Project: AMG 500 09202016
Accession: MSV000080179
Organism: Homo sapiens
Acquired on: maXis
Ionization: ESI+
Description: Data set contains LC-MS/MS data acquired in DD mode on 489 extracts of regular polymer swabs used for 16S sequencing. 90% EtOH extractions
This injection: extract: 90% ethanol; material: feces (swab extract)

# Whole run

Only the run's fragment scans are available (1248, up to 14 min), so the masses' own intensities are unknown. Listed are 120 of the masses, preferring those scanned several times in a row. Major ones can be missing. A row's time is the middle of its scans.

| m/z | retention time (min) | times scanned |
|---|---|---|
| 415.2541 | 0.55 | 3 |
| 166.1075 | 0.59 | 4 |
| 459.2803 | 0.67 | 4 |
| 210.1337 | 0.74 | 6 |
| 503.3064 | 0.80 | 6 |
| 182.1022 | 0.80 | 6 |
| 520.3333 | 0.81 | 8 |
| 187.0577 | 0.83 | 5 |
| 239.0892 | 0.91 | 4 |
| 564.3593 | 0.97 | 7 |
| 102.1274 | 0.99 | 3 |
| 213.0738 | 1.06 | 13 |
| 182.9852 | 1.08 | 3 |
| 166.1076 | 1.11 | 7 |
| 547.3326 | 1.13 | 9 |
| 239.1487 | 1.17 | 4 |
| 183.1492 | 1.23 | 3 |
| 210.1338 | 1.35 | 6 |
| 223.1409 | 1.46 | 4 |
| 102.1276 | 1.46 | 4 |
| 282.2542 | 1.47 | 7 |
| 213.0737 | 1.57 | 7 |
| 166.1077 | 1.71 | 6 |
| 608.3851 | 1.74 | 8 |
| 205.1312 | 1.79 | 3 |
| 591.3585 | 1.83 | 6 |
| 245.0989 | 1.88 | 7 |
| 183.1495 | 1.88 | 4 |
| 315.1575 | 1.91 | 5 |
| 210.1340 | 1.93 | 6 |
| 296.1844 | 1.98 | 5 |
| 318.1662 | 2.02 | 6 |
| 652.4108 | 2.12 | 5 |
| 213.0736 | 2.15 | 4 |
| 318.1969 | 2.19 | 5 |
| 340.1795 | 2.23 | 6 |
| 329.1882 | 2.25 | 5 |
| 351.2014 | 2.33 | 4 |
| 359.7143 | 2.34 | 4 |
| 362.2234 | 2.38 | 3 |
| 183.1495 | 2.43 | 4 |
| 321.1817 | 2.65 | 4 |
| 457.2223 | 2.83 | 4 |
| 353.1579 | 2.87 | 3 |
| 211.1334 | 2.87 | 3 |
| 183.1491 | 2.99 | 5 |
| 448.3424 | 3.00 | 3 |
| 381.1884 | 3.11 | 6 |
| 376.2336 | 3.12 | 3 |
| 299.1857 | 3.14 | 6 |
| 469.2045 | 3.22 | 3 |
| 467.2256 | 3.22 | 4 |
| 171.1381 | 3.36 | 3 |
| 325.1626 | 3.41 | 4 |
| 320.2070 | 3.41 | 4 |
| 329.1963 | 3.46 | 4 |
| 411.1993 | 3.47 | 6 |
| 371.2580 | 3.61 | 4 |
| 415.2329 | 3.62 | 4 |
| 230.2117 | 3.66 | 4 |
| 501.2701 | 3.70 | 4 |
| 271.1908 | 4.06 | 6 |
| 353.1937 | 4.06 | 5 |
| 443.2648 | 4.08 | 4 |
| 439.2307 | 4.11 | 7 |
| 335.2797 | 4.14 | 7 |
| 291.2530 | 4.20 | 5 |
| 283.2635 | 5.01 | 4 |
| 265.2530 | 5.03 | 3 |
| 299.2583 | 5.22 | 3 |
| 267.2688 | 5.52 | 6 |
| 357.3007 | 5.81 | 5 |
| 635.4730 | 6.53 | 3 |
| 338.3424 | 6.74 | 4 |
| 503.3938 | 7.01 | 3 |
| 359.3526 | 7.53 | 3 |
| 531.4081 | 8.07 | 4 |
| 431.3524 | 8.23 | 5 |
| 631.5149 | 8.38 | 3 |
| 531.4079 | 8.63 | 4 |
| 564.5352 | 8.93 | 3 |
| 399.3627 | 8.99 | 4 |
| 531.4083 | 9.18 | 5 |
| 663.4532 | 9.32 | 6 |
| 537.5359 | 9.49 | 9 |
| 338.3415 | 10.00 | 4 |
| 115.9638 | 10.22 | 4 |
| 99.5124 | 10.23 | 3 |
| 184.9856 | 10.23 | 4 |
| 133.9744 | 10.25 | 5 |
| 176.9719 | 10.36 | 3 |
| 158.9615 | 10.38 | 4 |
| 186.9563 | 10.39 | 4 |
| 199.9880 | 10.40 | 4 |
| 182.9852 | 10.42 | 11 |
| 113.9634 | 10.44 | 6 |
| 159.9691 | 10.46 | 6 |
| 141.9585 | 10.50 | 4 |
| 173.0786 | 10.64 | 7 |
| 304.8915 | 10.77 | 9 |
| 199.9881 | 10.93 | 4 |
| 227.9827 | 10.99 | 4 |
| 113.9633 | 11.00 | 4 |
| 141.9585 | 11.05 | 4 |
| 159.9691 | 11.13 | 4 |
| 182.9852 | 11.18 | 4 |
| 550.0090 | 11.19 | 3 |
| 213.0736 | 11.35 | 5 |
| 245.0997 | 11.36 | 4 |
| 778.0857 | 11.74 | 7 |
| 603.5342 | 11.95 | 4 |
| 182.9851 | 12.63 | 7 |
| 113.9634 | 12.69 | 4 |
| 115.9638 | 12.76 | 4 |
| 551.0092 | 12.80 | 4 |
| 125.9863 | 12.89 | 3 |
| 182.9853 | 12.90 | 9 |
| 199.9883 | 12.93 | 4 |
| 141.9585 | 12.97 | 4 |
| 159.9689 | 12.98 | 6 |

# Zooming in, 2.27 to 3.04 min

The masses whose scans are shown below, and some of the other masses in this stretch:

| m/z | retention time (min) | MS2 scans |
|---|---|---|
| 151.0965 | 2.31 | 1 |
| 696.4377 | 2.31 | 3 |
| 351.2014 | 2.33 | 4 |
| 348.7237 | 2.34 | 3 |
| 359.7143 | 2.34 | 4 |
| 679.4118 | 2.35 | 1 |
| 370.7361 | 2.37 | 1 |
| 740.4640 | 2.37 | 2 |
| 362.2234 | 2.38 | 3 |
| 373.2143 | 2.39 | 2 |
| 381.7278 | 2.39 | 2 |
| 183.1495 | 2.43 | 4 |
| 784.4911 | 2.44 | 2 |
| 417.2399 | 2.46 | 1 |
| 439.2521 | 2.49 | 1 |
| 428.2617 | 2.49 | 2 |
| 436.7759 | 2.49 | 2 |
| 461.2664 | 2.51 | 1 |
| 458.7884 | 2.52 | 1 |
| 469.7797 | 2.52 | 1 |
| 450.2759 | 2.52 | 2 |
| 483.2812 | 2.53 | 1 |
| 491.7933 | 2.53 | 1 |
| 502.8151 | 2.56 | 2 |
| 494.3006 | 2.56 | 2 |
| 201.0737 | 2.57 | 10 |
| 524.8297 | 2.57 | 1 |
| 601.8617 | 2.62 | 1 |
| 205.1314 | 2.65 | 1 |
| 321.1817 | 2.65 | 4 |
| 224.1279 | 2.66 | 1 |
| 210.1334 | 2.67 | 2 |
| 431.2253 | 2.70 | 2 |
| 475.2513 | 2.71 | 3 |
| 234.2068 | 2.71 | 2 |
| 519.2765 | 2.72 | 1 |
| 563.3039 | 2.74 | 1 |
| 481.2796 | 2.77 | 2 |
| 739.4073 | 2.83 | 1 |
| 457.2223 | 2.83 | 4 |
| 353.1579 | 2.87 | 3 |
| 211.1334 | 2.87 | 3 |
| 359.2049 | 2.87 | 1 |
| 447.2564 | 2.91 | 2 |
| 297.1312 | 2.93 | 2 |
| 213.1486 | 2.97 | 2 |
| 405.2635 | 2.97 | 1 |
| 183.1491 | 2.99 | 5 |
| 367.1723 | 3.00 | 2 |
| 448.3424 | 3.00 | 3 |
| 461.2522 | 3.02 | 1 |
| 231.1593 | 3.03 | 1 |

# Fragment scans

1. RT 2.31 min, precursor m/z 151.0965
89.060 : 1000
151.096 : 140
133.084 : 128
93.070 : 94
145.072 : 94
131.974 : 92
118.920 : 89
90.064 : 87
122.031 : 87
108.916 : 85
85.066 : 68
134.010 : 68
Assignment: Likely formula C6H14O4 ([M+H]+, ion C6H15O4+).
Ranked candidates for C6H14O4 [M+H]+: Triethylene glycol, OCCOCCOCCO 0.32; not listed 0.68
Peak assignments: 89.060 C4H9O2+; 151.096 precursor

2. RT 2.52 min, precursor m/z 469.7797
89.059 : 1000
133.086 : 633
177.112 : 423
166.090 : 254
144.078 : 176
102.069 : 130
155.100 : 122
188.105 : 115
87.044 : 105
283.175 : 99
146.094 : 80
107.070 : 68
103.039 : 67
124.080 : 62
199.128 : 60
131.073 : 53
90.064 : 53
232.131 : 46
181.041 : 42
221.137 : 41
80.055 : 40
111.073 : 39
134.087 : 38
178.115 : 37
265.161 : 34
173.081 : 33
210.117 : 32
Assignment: Fragments with one fitting formula: 133.086 C6H13O3+, 107.070 C4H11O3+, 103.039 C4H7O3+, 89.059 C4H9O2+, 87.044 C4H7O2+.

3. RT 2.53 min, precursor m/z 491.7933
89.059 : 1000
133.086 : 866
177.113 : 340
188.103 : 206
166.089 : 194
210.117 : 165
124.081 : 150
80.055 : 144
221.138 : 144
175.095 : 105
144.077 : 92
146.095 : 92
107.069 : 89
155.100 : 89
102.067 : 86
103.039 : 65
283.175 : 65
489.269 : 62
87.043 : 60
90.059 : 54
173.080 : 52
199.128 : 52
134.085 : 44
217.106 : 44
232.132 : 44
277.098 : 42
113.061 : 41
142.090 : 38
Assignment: Fragments with one fitting formula: 133.086 C6H13O3+, 103.039 C4H7O3+.

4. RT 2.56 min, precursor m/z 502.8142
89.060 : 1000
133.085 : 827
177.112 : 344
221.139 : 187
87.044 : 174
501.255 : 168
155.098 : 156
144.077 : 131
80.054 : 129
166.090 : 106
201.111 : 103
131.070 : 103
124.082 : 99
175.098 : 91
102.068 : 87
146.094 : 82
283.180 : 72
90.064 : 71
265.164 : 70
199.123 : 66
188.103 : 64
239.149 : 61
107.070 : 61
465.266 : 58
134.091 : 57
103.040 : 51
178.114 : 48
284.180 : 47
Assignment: Fragments with one fitting formula: 144.077 C5H10N3O2+, 133.085 C6H13O3+, 131.070 C6H11O3+, 107.070 C4H11O3+, 89.060 C4H9O2+, 87.044 C4H7O2+.

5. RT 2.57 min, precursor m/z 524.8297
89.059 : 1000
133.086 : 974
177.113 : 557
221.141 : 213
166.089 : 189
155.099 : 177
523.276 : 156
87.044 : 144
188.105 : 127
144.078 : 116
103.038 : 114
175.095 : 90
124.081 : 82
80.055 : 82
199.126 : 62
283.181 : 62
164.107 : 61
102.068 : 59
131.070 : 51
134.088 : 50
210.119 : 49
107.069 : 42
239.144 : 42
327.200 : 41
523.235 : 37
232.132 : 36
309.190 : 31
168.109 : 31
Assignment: Fragments with one fitting formula: 164.107 C10H14NO+, 133.086 C6H13O3+, 131.070 C6H11O3+, 103.038 C4H7O3+, 89.059 C4H9O2+, 87.044 C4H7O2+.

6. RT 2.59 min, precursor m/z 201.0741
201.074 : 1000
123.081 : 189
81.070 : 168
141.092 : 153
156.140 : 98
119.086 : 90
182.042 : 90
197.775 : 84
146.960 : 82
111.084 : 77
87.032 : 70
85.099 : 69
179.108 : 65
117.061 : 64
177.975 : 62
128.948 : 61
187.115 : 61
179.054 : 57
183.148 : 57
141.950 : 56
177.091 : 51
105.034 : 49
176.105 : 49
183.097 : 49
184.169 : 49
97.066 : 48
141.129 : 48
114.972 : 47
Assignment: Reads as inorganic or metal-containing ion. A better scan would help confirm this.

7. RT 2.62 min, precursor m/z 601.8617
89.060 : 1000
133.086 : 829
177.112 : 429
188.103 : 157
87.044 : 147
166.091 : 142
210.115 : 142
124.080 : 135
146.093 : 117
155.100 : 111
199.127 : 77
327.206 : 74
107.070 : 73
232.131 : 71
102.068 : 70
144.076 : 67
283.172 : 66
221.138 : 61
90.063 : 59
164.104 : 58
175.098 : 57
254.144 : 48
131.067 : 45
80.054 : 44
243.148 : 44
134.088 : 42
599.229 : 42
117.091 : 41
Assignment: Fragments with one fitting formula: 146.093 C5H12N3O2+, 144.076 C5H10N3O2+, 133.086 C6H13O3+, 107.070 C4H11O3+, 89.060 C4H9O2+, 87.044 C4H7O2+.

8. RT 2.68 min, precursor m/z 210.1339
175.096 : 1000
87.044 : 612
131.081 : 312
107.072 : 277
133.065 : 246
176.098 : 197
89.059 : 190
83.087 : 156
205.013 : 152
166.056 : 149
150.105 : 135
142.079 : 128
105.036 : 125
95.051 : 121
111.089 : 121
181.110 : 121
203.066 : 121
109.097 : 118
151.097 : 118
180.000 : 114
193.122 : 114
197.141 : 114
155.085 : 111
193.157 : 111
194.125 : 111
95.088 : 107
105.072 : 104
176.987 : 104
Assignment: Composition C8H20NO5+; not identified further. A better scan would help confirm this. Some main peaks are unassigned, so the spectrum may be mixed.

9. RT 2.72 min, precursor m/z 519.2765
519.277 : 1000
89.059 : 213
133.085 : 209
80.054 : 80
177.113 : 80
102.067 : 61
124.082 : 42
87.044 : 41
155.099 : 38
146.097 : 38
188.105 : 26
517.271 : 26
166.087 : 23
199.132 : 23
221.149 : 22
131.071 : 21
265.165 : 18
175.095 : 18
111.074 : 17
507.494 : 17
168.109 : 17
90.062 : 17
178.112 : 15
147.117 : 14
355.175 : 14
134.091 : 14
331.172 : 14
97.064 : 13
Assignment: Fragments with one fitting formula: 146.097 C10H12N+, 89.059 C4H9O2+, 87.044 C4H7O2+.

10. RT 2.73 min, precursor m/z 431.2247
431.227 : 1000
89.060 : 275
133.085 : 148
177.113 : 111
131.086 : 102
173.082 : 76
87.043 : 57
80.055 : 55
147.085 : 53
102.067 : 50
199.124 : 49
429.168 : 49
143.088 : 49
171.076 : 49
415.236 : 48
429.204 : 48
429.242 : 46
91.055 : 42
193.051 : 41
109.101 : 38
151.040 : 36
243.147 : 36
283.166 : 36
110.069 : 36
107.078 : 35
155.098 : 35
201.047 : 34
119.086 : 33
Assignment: Fragments with one fitting formula: 173.082 C9H9N4+, 171.076 C7H11N2O3+, 131.086 C10H11+, 119.086 C9H11+.

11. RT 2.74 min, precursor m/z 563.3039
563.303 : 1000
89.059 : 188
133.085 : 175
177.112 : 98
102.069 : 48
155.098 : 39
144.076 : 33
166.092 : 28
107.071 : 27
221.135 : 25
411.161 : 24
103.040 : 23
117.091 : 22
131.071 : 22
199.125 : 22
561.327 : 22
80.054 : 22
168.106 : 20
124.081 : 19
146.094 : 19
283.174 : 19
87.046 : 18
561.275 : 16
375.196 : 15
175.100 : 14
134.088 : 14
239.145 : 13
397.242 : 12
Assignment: Likely formula C25H48O12 ([M+Na]+, ion C25H48NaO12+). This ion alone may not settle the call.
Peak assignments: 89.059 C4H9O2+; 103.040 C4H7O3+; 107.071 C4H11O3+; 117.091 C6H13O2+; 131.071 C6H11O3+; 133.085 C6H13O3+; 177.112 C8H17O4+; 563.303 precursor

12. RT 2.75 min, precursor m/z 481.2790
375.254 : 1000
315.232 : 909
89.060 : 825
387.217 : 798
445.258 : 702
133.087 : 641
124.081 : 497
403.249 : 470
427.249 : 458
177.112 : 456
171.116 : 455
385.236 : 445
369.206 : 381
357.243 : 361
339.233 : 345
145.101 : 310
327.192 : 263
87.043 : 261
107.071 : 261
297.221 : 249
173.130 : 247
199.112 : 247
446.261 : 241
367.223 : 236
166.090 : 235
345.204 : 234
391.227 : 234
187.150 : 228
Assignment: Likely formula C26H40O8 ([M+H]+, ion C26H41O8+).
Peak assignments: 87.043 C4H7O2+; 89.060 C4H9O2+; 107.071 C4H11O3+; 145.101 C11H13+; 171.116 C13H15+; 177.112 C8H17O4+; 199.112 C14H15O+; 297.221 C21H29O+; 315.232 C21H31O2+; 357.243 C23H33O3+; 369.206 C23H29O4+; 385.236 C24H33O4+; 387.217 C23H31O5+; 391.227 C26H31O3+; 403.249 C24H35O5+; 445.258 C26H37O6+

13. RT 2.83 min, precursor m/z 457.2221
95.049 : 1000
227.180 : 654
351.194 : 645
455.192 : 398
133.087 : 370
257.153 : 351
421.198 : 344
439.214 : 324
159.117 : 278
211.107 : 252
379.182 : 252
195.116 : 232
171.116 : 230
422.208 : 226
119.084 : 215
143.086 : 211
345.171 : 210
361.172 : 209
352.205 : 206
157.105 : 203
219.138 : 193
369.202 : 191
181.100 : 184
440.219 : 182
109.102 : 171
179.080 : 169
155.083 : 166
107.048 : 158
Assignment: Fragments with one fitting formula: 159.117 C12H15+, 143.086 C11H11+, 95.049 C6H7O+.

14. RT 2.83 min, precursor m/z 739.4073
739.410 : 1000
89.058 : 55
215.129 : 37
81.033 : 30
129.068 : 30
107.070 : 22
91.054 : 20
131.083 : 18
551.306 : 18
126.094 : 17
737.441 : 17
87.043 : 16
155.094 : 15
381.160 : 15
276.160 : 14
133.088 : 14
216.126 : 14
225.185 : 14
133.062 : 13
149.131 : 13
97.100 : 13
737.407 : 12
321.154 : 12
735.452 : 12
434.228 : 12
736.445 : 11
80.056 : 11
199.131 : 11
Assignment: Tentative composition C33H64NaO16+. This ion alone may not settle the call.

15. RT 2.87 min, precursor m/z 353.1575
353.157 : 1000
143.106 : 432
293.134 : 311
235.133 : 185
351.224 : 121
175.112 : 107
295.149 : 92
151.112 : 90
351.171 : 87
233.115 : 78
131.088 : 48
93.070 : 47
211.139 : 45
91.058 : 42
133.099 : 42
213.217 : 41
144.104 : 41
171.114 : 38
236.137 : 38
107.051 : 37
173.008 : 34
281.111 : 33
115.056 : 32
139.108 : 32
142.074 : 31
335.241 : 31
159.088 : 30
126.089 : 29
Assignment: Tentative composition C16H26NaO7+.
Peak assignments: 93.070 C7H9+; 139.108 C7H16NaO+; 143.106 C8H15O2+; 151.112 C10H15O+; 173.008 C6H5O6+; 175.112 C12H15O+; 233.115 C12H18NaO3+; 235.133 C14H19O3+; 353.157 precursor

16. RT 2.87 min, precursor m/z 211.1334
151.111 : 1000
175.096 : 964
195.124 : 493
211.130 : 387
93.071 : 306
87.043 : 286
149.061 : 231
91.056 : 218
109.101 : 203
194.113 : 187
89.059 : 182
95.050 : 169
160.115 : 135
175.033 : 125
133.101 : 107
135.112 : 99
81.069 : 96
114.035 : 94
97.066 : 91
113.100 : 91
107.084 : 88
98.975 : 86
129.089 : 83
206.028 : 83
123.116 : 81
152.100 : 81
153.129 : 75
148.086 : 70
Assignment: Tentative composition C12H19O3+.

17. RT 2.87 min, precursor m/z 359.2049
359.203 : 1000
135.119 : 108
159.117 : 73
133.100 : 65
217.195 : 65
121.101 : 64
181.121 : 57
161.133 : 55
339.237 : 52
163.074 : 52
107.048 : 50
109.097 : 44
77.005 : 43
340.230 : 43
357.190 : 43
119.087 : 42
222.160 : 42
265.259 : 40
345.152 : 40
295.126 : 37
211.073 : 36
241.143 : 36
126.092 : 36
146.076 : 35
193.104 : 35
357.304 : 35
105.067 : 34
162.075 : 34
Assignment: Tentative composition C22H31O2S+. A better scan would help confirm this.

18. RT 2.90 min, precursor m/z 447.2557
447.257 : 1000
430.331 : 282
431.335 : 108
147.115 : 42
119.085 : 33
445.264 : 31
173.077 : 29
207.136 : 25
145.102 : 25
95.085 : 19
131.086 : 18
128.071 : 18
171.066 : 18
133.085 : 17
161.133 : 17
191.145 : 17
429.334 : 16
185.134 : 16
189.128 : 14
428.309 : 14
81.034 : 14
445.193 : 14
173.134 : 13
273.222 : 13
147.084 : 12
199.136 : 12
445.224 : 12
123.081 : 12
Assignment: Fragments with one fitting formula: 171.066 C8H11O4+, 161.133 C12H17+, 131.086 C10H11+, 95.085 C7H11+.

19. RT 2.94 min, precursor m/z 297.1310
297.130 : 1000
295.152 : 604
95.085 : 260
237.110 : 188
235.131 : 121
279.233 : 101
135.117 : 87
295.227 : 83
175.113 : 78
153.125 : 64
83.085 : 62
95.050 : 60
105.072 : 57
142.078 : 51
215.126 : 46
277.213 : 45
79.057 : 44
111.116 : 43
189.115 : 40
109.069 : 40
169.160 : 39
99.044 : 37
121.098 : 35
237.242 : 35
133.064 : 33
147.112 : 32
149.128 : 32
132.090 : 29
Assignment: Tentative composition C13H22NaO6+.
Ranked candidates for C13H22O6 [M+Na]+: 4,7-diacetyloxyheptyl acetate, CC(=O)OCCCC(CCCOC(C)=O)OC(C)=O 0.10; not listed 0.90
Peak assignments: 83.085 C6H11+; 95.085 C7H11+; 99.044 C5H7O2+; 111.116 C8H15+; 135.117 C10H15+; 153.125 C8H18NaO+; 169.160 C11H21O+; 175.113 C12H15O+; 235.131 C12H20NaO3+; 237.110 C11H18NaO4+; 297.130 precursor

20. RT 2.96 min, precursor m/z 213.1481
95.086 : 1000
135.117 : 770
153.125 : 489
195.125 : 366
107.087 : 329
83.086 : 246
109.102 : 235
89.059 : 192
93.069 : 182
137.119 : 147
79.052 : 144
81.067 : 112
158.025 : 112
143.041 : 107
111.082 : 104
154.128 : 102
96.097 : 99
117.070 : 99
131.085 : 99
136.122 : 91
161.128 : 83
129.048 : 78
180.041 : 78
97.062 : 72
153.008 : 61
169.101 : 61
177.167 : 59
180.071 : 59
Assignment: Likely formula C12H20O3 ([M+H]+, ion C12H21O3+). A better scan would help confirm this.
Peak assignments: 83.086 C6H11+; 93.069 C7H9+; 95.086 C7H11+; 109.102 C8H13+; 117.070 C9H9+; 131.085 C10H11+; 135.117 C10H15+

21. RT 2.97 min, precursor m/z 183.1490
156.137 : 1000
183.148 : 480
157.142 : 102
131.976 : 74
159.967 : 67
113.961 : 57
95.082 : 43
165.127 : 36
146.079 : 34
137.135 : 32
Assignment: Composition C10H19N2O+; not identified further. A better scan would help confirm this.

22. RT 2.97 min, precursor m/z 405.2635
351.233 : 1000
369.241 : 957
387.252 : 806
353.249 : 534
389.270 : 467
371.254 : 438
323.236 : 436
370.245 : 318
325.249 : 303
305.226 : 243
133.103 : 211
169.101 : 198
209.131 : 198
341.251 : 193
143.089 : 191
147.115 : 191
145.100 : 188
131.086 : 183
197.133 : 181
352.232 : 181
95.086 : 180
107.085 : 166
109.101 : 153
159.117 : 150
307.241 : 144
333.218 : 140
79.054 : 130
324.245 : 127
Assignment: Composition C24H37O5+; not identified further.

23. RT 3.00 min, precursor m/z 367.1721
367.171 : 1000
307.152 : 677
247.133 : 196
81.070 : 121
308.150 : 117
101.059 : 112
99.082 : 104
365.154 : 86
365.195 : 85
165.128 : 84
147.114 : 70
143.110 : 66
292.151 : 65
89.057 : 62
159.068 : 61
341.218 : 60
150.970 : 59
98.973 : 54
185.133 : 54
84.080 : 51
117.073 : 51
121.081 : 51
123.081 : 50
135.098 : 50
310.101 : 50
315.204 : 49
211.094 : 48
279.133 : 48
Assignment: Tentative composition C17H28NaO7+. A better scan would help confirm this.
Peak assignments: 81.070 C6H9+; 101.059 C5H9O2+; 165.128 C11H17O+; 185.133 C14H17+; 211.094 C9H16NaO4+; 247.133 C15H19O3+; 307.152 C15H24NaO5+; 367.171 precursor

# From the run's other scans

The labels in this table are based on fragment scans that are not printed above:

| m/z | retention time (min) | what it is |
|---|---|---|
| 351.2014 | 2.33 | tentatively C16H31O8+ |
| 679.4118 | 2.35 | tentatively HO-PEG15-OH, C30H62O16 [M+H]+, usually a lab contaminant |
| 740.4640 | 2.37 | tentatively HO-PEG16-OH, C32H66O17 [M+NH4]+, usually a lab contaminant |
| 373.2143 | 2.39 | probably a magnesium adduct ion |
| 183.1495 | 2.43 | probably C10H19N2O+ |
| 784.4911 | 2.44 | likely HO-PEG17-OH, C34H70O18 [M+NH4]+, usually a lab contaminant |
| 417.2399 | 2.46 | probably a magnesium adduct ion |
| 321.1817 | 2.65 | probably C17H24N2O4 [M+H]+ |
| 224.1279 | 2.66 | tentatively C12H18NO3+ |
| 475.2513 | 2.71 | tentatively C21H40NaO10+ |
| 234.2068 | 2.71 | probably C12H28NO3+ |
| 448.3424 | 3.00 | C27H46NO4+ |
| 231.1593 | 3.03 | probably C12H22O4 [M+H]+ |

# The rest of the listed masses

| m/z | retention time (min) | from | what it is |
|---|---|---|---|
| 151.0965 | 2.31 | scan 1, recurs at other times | probably C6H14O4 [M+H]+ (perhaps background, or a peak's tail) |
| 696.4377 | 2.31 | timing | probably [M+NH4]+ of the molecule that gives 679.4118 (tentatively HO-PEG15-OH), usually a lab contaminant |
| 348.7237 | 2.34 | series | likely a PEG-type polymer or detergent, in a series 44.026 Da apart in neutral mass |
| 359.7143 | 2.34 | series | likely a PEG-type polymer or detergent, in a series 44.026 Da apart in neutral mass |
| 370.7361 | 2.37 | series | likely a PEG-type polymer or detergent, in a series 44.026 Da apart in neutral mass |
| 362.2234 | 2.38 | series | likely a PEG-type polymer or detergent, in a series 44.026 Da apart in neutral mass |
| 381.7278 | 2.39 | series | likely a PEG-type polymer or detergent, in a series 44.026 Da apart in neutral mass |
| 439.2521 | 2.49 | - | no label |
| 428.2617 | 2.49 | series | likely a PEG-type polymer or detergent, in a series 44.026 Da apart in neutral mass |
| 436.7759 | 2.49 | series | likely a PEG-type polymer or detergent, in a series 44.026 Da apart in neutral mass |
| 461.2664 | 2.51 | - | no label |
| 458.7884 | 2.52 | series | likely a PEG-type polymer or detergent, in a series 44.026 Da apart in neutral mass |
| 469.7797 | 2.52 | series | likely a PEG-type polymer or detergent, in a series 44.026 Da apart in neutral mass |
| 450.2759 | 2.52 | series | likely a PEG-type polymer or detergent, in a series 44.026 Da apart in neutral mass |
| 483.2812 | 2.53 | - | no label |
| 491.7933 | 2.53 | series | likely a PEG-type polymer or detergent, in a series 44.026 Da apart in neutral mass |
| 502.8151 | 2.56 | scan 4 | no label |
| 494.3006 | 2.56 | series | likely a PEG-type polymer or detergent, in a series 44.026 Da apart in neutral mass |
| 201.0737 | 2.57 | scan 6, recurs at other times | probably an inorganic or metal-containing ion (perhaps background, or a peak's tail) |
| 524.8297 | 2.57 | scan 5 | no label |
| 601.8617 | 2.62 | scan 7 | no label |
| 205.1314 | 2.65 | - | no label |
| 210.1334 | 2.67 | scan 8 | probably C8H20NO5+ (the spectrum may be mixed) |
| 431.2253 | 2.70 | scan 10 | no label |
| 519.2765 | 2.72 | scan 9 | no label |
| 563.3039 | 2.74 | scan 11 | probably C25H48O12 [M+Na]+ |
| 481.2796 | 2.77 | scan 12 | probably C26H40O8 [M+H]+ |
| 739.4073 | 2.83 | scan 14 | tentatively C33H64NaO16+ |
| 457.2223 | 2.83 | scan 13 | no label |
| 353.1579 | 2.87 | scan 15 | tentatively C16H26NaO7+ |
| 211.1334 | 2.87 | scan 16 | tentatively C12H19O3+ |
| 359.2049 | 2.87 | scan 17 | tentatively C22H31O2S+ |
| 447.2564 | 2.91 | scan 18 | no label |
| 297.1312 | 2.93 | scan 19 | tentatively C13H22NaO6+ |
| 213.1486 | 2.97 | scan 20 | probably C12H20O3 [M+H]+ |
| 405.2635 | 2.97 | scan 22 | probably C24H37O5+ |
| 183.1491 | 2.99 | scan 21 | probably C10H19N2O+ |
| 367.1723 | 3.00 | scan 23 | tentatively C17H28NaO7+ |
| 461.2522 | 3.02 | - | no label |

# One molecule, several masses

- At 2.35 min, 2 masses probably come from one molecule, tentatively HO-PEG15-OH (C30H62O16), usually a lab contaminant: 679.4118 [M+H]+ and 696.4377 [M+NH4]+.